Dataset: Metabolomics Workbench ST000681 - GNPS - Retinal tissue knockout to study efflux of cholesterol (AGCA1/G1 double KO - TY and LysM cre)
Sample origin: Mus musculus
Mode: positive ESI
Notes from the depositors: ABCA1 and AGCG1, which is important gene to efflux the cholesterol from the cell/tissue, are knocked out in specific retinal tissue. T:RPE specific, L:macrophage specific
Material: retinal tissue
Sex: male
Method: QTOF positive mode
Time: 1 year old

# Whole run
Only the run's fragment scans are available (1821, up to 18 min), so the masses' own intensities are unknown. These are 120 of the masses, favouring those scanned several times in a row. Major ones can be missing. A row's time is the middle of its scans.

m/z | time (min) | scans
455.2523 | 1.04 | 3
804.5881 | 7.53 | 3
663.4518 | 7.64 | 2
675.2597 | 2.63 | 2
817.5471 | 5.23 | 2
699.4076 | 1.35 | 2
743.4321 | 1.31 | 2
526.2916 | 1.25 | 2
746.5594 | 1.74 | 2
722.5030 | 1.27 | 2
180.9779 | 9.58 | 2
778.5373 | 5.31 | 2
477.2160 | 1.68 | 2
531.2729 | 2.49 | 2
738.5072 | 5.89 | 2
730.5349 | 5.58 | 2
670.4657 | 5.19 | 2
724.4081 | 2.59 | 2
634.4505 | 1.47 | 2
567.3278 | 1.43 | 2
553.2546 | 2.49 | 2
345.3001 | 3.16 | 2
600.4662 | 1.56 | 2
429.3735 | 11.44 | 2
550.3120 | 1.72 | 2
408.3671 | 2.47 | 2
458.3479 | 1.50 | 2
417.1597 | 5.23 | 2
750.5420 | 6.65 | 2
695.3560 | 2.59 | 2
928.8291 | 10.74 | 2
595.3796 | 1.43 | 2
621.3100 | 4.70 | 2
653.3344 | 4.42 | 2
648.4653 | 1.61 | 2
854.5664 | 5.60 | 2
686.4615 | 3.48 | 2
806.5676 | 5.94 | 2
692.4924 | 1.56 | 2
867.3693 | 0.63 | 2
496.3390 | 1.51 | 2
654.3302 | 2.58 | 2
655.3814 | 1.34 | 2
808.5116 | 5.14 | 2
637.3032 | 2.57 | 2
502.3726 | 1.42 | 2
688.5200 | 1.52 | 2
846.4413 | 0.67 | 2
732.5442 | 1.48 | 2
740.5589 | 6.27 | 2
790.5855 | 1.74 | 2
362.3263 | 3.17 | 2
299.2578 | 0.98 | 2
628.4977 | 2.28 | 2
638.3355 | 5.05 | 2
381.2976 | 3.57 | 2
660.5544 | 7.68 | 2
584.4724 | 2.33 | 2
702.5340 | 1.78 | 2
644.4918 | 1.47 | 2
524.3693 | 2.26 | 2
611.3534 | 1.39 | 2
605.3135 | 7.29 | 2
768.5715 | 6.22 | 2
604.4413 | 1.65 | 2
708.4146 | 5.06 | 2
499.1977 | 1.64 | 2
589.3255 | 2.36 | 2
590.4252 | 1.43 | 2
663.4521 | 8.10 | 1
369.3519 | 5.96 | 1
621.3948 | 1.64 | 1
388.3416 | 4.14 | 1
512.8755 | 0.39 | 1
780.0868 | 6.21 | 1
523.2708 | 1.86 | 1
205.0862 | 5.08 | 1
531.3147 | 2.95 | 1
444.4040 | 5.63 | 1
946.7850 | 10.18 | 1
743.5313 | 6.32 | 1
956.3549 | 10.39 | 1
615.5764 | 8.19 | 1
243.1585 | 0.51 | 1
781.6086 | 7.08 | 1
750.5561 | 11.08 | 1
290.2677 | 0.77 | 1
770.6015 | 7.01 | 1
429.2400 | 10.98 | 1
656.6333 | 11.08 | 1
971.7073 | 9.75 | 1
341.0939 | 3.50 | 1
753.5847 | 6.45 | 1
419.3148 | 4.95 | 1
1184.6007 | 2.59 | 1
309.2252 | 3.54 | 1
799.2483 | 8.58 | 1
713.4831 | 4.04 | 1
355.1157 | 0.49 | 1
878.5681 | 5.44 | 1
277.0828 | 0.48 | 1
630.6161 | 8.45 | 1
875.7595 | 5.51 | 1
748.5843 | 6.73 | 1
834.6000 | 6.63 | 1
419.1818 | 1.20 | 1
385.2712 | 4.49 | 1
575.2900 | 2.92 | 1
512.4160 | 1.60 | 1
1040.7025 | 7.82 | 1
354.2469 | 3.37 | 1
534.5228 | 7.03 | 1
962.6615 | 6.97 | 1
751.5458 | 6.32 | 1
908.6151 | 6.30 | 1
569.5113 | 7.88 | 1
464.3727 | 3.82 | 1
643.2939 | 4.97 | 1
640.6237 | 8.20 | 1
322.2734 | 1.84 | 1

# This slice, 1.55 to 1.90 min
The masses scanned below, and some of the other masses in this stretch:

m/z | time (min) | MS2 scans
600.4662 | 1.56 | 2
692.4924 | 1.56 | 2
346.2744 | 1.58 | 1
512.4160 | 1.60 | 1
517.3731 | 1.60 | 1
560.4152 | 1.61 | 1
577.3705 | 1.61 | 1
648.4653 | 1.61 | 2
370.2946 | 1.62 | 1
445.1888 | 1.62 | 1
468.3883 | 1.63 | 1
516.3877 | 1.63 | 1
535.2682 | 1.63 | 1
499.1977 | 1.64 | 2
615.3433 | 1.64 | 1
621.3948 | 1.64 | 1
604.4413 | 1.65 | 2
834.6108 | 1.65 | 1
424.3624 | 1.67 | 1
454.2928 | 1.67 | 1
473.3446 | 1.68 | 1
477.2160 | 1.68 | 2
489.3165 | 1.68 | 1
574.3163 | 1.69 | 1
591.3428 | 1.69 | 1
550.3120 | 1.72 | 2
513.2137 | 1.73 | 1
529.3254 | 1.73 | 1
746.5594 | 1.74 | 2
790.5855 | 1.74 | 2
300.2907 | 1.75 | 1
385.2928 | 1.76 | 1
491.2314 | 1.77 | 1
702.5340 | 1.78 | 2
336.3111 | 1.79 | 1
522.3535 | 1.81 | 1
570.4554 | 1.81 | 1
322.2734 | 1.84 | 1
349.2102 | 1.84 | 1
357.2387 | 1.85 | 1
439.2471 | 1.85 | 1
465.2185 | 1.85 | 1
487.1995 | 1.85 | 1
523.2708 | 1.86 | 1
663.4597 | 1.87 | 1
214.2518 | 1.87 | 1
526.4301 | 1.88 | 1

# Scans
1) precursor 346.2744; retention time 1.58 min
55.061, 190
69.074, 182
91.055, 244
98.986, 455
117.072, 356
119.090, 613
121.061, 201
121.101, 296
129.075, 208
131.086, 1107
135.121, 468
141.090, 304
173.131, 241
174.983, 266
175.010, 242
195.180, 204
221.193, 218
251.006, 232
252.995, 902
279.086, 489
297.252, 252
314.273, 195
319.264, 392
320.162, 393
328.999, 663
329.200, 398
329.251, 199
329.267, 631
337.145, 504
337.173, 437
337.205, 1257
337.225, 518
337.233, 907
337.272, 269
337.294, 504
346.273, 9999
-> Ion formula probably C22H36NO2+.

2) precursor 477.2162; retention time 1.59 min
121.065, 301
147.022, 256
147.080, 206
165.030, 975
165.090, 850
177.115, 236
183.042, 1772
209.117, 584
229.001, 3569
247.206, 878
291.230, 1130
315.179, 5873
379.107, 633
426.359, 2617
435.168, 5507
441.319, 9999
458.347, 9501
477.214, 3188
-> Ion formula probably C22H39O7P2+. This scan alone may not settle the call. Some main peaks are unassigned, so the spectrum may be mixed.

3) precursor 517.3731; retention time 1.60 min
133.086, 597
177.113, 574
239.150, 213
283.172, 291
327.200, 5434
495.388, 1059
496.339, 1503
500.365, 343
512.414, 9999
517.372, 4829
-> Ion formula probably C26H54NaO8+. This ion alone may not settle the call.

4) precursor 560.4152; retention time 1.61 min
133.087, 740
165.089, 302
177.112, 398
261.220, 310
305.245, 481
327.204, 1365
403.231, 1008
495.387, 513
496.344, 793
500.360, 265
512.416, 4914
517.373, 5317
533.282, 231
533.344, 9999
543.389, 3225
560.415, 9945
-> Losses from the precursor: NH3 to 543.389, CH4S to 512.416. Low-mass fragments fit 133.087 C6H13O3+. Formula: undetermined. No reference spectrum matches.

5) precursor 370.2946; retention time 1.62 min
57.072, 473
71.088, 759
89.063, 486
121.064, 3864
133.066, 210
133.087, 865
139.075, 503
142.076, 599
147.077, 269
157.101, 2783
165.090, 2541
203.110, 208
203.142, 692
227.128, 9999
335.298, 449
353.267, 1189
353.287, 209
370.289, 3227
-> Ion formula probably C21H40NO4+. The call may need more than this one scan.
Annotated peaks:
m/z 157.101 C12H13+
m/z 227.128 C12H19O4+

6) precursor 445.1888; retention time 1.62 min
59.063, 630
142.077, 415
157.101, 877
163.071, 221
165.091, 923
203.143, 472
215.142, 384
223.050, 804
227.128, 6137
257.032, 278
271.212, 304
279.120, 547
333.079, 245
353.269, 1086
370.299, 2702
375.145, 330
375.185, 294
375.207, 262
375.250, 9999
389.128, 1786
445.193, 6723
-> Losses from the precursor: C4H8 to 389.128. Low-mass fragments fit 157.101 C12H13+. Formula: undetermined. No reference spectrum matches.

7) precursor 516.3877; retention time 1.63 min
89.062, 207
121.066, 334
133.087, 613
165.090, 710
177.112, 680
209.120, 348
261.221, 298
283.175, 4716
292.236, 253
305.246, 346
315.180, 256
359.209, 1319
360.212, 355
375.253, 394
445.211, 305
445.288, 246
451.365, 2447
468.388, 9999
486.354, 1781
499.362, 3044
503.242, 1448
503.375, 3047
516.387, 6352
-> Losses from the precursor: NH3 to 499.362, CH4S to 468.388. Low-mass fragments fit 133.087 C6H13O3+. Formula: undetermined. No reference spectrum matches.

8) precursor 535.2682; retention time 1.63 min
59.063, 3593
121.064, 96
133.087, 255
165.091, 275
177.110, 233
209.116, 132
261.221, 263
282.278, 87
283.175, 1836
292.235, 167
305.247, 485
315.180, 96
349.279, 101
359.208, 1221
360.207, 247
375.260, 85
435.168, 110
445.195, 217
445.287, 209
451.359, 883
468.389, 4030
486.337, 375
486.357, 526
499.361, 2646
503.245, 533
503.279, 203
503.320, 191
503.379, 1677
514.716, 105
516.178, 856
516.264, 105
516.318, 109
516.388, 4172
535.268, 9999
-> Losses from the precursor: CH4O to 503.245. Low-mass fragments fit 133.087 C6H13O3+. Formula: undetermined. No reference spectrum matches.

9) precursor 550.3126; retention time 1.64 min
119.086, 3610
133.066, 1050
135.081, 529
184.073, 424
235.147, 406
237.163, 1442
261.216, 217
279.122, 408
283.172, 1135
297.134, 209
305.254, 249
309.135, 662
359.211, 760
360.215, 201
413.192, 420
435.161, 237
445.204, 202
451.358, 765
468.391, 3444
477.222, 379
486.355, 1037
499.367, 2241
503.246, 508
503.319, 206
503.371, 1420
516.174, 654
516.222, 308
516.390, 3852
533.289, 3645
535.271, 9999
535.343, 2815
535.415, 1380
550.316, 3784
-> Losses from the precursor: NH3 to 533.289. Low-mass fragments fit 119.086 C9H11+. Formula: undetermined. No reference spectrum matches.

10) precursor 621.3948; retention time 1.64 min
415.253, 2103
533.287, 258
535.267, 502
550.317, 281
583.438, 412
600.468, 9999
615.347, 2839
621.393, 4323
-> Ion formula probably C30H62KO10+. This ion alone may not settle the call. Some main peaks are unassigned, so the spectrum may be mixed.

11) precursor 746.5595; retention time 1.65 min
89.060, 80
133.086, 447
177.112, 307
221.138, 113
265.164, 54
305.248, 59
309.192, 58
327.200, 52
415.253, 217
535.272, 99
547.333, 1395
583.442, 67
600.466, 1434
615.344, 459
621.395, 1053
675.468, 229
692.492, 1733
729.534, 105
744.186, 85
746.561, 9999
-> Ion formula probably C37H80NO13+.

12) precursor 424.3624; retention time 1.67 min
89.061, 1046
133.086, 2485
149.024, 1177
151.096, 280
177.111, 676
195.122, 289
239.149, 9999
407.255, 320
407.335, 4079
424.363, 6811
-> [M+NH4]+ of C22H46O6; probably Laureth-5, CCCCCCCCCCCCOCCOCCOCCOCCOCCO or a near isomer. Class: Organooxygen compounds.
Annotated peaks:
m/z 239.149 C10H23O6+
m/z 424.363 precursor

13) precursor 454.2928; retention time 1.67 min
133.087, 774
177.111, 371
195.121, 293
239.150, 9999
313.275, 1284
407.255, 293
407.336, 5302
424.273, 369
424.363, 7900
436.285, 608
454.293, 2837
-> Ion formula C21H45NO7P+; adduct and structure open.

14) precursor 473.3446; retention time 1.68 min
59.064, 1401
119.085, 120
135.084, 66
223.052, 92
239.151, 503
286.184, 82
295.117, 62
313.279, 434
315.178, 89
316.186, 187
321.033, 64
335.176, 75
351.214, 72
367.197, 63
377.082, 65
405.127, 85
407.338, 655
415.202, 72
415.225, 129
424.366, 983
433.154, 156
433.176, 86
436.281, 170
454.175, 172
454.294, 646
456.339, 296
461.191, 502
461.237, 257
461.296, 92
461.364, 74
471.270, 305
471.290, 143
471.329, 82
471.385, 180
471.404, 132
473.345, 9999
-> Ion formula C24H50NaO7+; adduct and structure open. This ion alone may not settle the call.

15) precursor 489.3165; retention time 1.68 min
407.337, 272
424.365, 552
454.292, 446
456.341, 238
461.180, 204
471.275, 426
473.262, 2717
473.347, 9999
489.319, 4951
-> Ion formula probably C24H50KO7+. This ion alone may not settle the call. Some main peaks are unassigned, so the spectrum may be mixed.

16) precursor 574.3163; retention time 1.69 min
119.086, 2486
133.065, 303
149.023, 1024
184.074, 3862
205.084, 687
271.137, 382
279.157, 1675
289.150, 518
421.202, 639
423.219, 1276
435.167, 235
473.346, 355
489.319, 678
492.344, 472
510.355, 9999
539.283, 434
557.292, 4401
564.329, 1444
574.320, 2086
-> Losses from the precursor: NH3 to 557.292. Low-mass fragments fit 119.086 C9H11+. Tentative formulas, best first: C27H48N3O8S+ 0.12. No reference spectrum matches.

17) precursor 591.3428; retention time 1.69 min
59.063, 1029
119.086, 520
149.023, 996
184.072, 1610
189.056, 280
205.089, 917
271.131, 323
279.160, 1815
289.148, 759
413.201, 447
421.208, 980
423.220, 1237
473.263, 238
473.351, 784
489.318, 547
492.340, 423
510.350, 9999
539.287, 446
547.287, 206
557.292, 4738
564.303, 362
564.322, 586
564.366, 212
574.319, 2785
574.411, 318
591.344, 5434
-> Losses from the precursor: NH3 to 574.319. Low-mass fragments fit 119.086 C9H11+. Tentative formulas, best first: C32H51N2O6S+ 0.10. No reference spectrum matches.

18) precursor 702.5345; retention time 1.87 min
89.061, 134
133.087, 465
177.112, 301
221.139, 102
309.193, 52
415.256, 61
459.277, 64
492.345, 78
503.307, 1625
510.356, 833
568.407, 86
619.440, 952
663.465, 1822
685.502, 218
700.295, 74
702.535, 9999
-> Ion formula probably C35H76NO12+.

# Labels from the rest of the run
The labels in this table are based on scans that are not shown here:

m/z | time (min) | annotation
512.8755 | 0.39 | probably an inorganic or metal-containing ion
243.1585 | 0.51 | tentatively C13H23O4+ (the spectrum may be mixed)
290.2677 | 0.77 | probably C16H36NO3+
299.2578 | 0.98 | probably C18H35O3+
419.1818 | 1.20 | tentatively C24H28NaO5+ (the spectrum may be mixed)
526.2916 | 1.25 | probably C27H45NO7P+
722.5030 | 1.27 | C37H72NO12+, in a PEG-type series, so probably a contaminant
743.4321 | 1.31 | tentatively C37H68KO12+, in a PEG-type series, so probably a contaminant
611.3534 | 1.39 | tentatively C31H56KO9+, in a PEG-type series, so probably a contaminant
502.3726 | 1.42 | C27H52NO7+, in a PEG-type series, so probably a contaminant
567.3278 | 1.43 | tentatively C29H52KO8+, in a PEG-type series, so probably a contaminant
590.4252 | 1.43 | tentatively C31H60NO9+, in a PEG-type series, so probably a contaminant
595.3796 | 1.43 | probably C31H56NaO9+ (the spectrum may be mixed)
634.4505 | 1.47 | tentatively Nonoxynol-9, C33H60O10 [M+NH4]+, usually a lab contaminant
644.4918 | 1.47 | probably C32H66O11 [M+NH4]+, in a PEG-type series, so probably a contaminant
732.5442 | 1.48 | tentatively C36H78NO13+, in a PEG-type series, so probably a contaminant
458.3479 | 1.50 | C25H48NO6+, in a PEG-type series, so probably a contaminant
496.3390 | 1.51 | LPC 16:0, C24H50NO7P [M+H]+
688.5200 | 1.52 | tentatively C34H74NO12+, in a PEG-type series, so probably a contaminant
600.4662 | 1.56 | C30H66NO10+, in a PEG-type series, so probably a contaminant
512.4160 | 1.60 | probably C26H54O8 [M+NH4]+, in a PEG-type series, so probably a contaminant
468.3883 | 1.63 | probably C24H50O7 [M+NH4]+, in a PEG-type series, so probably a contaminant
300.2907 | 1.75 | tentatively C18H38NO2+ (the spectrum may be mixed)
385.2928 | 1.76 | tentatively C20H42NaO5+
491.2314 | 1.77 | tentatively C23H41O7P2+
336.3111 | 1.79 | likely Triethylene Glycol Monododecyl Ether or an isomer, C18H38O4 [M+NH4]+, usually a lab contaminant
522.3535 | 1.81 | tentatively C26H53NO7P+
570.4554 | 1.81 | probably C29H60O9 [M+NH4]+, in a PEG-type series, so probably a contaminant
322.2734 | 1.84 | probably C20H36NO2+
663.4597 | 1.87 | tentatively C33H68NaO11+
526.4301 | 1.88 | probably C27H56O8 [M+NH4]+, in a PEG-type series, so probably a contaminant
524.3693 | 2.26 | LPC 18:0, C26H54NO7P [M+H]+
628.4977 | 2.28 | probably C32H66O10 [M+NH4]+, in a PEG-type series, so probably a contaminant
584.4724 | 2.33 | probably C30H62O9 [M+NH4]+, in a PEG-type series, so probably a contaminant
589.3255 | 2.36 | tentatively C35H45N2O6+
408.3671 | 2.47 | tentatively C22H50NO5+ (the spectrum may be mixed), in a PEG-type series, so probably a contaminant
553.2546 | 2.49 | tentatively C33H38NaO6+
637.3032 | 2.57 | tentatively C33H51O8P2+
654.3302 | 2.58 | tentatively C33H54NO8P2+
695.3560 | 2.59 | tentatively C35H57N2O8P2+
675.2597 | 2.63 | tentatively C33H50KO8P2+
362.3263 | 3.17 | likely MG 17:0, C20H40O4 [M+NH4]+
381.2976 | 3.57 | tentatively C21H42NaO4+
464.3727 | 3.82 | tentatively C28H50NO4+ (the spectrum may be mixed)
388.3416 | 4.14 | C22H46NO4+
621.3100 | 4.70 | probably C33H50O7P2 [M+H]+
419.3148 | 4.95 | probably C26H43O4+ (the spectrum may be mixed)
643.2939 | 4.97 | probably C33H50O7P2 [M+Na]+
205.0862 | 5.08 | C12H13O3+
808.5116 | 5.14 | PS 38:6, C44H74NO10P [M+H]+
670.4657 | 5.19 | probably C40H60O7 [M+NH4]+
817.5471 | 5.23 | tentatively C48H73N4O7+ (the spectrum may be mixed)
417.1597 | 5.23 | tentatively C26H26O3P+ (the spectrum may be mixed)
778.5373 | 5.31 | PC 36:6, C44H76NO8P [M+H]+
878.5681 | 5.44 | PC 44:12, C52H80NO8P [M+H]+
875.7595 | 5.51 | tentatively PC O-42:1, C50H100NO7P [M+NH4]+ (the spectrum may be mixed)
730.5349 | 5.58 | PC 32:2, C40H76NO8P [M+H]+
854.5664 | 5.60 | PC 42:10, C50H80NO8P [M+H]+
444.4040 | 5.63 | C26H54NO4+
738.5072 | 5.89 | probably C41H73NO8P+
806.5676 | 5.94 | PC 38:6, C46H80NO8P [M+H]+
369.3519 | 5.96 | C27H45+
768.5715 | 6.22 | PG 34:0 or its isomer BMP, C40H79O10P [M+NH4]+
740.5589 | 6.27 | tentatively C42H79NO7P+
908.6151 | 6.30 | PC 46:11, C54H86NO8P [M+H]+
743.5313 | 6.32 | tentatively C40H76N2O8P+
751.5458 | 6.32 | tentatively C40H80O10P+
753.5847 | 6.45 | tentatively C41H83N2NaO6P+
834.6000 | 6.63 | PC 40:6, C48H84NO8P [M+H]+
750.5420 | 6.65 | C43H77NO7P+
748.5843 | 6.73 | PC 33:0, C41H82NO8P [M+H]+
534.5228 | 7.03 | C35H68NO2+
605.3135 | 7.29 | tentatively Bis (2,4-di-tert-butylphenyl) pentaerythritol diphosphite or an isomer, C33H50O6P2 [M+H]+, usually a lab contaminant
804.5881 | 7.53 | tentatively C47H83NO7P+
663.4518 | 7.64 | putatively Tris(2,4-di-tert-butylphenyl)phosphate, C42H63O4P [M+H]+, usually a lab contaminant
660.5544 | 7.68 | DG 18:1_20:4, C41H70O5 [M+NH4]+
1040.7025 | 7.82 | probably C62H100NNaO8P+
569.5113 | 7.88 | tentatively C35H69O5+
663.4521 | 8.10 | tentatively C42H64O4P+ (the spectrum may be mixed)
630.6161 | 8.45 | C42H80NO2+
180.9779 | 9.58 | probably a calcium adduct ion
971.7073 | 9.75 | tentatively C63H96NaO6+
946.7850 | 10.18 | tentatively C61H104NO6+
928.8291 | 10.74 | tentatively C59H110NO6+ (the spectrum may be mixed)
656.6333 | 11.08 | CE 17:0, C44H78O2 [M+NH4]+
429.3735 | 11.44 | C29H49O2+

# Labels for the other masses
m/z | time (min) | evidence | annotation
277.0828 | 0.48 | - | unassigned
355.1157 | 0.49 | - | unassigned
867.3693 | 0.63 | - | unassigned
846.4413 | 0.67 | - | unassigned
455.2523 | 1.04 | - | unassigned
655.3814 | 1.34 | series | probably an ethoxylated polymer, in a series with steps of C2H4O
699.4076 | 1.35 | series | probably an ethoxylated polymer, in a series with steps of C2H4O
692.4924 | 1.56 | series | probably an ethoxylated polymer, in a series with steps of C2H4O
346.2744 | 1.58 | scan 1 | tentatively C22H36NO2+
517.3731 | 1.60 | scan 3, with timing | probably [M+Na]+ of the molecule that gives 512.4160 (C26H54O8), in a PEG-type series, so probably a contaminant
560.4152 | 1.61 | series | probably an ethoxylated polymer, in a series with steps of C2H4O
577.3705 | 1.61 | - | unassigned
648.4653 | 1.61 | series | probably an ethoxylated polymer, in a series with steps of C2H4O
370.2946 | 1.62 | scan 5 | tentatively C21H40NO4+, in a PEG-type series, so probably a contaminant
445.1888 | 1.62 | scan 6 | unassigned
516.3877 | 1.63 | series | probably an ethoxylated polymer, in a series with steps of C2H4O
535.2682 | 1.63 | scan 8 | unassigned
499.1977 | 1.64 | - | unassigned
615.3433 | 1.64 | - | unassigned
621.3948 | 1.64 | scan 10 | tentatively C30H62KO10+ (the spectrum may be mixed)
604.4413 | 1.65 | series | probably an ethoxylated polymer, in a series with steps of C2H4O
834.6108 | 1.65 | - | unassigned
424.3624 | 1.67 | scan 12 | likely Laureth-5 or an isomer, C22H46O6 [M+NH4]+, usually a lab contaminant
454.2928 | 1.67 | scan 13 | probably C21H45NO7P+
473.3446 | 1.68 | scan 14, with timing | probably [M+Na]+ of the molecule that gives 468.3883 (C24H50O7), in a PEG-type series, so probably a contaminant
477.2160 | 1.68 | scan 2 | tentatively C22H39O7P2+ (the spectrum may be mixed)
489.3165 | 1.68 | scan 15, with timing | probably [M+K]+ of the molecule that gives 468.3883 (C24H50O7), in a PEG-type series, so probably a contaminant
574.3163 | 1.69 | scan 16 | unassigned
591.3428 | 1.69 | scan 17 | unassigned
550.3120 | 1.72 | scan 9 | unassigned
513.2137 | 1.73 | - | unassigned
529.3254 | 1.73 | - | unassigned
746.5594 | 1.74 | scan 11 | tentatively C37H80NO13+
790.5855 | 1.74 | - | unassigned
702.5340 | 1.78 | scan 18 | tentatively C35H76NO12+
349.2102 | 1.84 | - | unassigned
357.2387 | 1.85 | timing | probably [M+K]+ of the molecule that gives 336.3111 (likely Triethylene Glycol Monododecyl Ether or an isomer), usually a lab contaminant
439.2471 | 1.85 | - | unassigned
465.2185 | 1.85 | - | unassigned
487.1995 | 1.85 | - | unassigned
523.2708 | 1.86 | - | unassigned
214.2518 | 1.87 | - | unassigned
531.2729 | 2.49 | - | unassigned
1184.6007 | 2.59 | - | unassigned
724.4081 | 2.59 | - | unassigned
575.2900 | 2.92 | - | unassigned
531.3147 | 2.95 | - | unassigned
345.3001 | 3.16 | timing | probably [M+H]+ of the molecule that gives 362.3263 (likely MG 17:0)
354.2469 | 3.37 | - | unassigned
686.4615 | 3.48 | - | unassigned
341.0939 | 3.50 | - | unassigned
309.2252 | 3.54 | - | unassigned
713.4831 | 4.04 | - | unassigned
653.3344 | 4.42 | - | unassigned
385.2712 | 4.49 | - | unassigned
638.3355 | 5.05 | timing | probably [M+NH4]+ of the molecule that gives 643.2939 (C33H50O7P2)
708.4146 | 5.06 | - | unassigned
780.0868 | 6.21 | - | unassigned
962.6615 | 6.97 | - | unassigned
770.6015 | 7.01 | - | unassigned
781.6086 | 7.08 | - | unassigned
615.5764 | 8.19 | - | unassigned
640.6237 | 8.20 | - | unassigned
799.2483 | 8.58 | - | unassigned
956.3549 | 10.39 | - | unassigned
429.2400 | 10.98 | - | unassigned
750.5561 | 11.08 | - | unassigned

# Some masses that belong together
- At 1.60 min, 2 masses probably come from one molecule, C26H54O8, in a PEG-type series, so probably a contaminant: 512.4160 [M+NH4]+ and 517.3731 [M+Na]+.
- At 1.63 min, 3 masses probably come from one molecule, C24H50O7, in a PEG-type series, so probably a contaminant: 468.3883 [M+NH4]+, 473.3446 [M+Na]+ and 489.3165 [M+K]+.
- At 1.79 min, 2 masses probably come from one molecule, likely Triethylene Glycol Monododecyl Ether or an isomer (C18H38O4), usually a lab contaminant: 336.3111 [M+NH4]+ and 357.2387 [M+K]+.
- At 3.17 min, 2 masses probably come from one molecule, likely MG 17:0 (C20H40O4): 362.3263 [M+NH4]+ and 345.3001 [M+H]+.
- At 4.97 min, 2 masses probably come from one molecule, C33H50O7P2: 643.2939 [M+Na]+ and 638.3355 [M+NH4]+.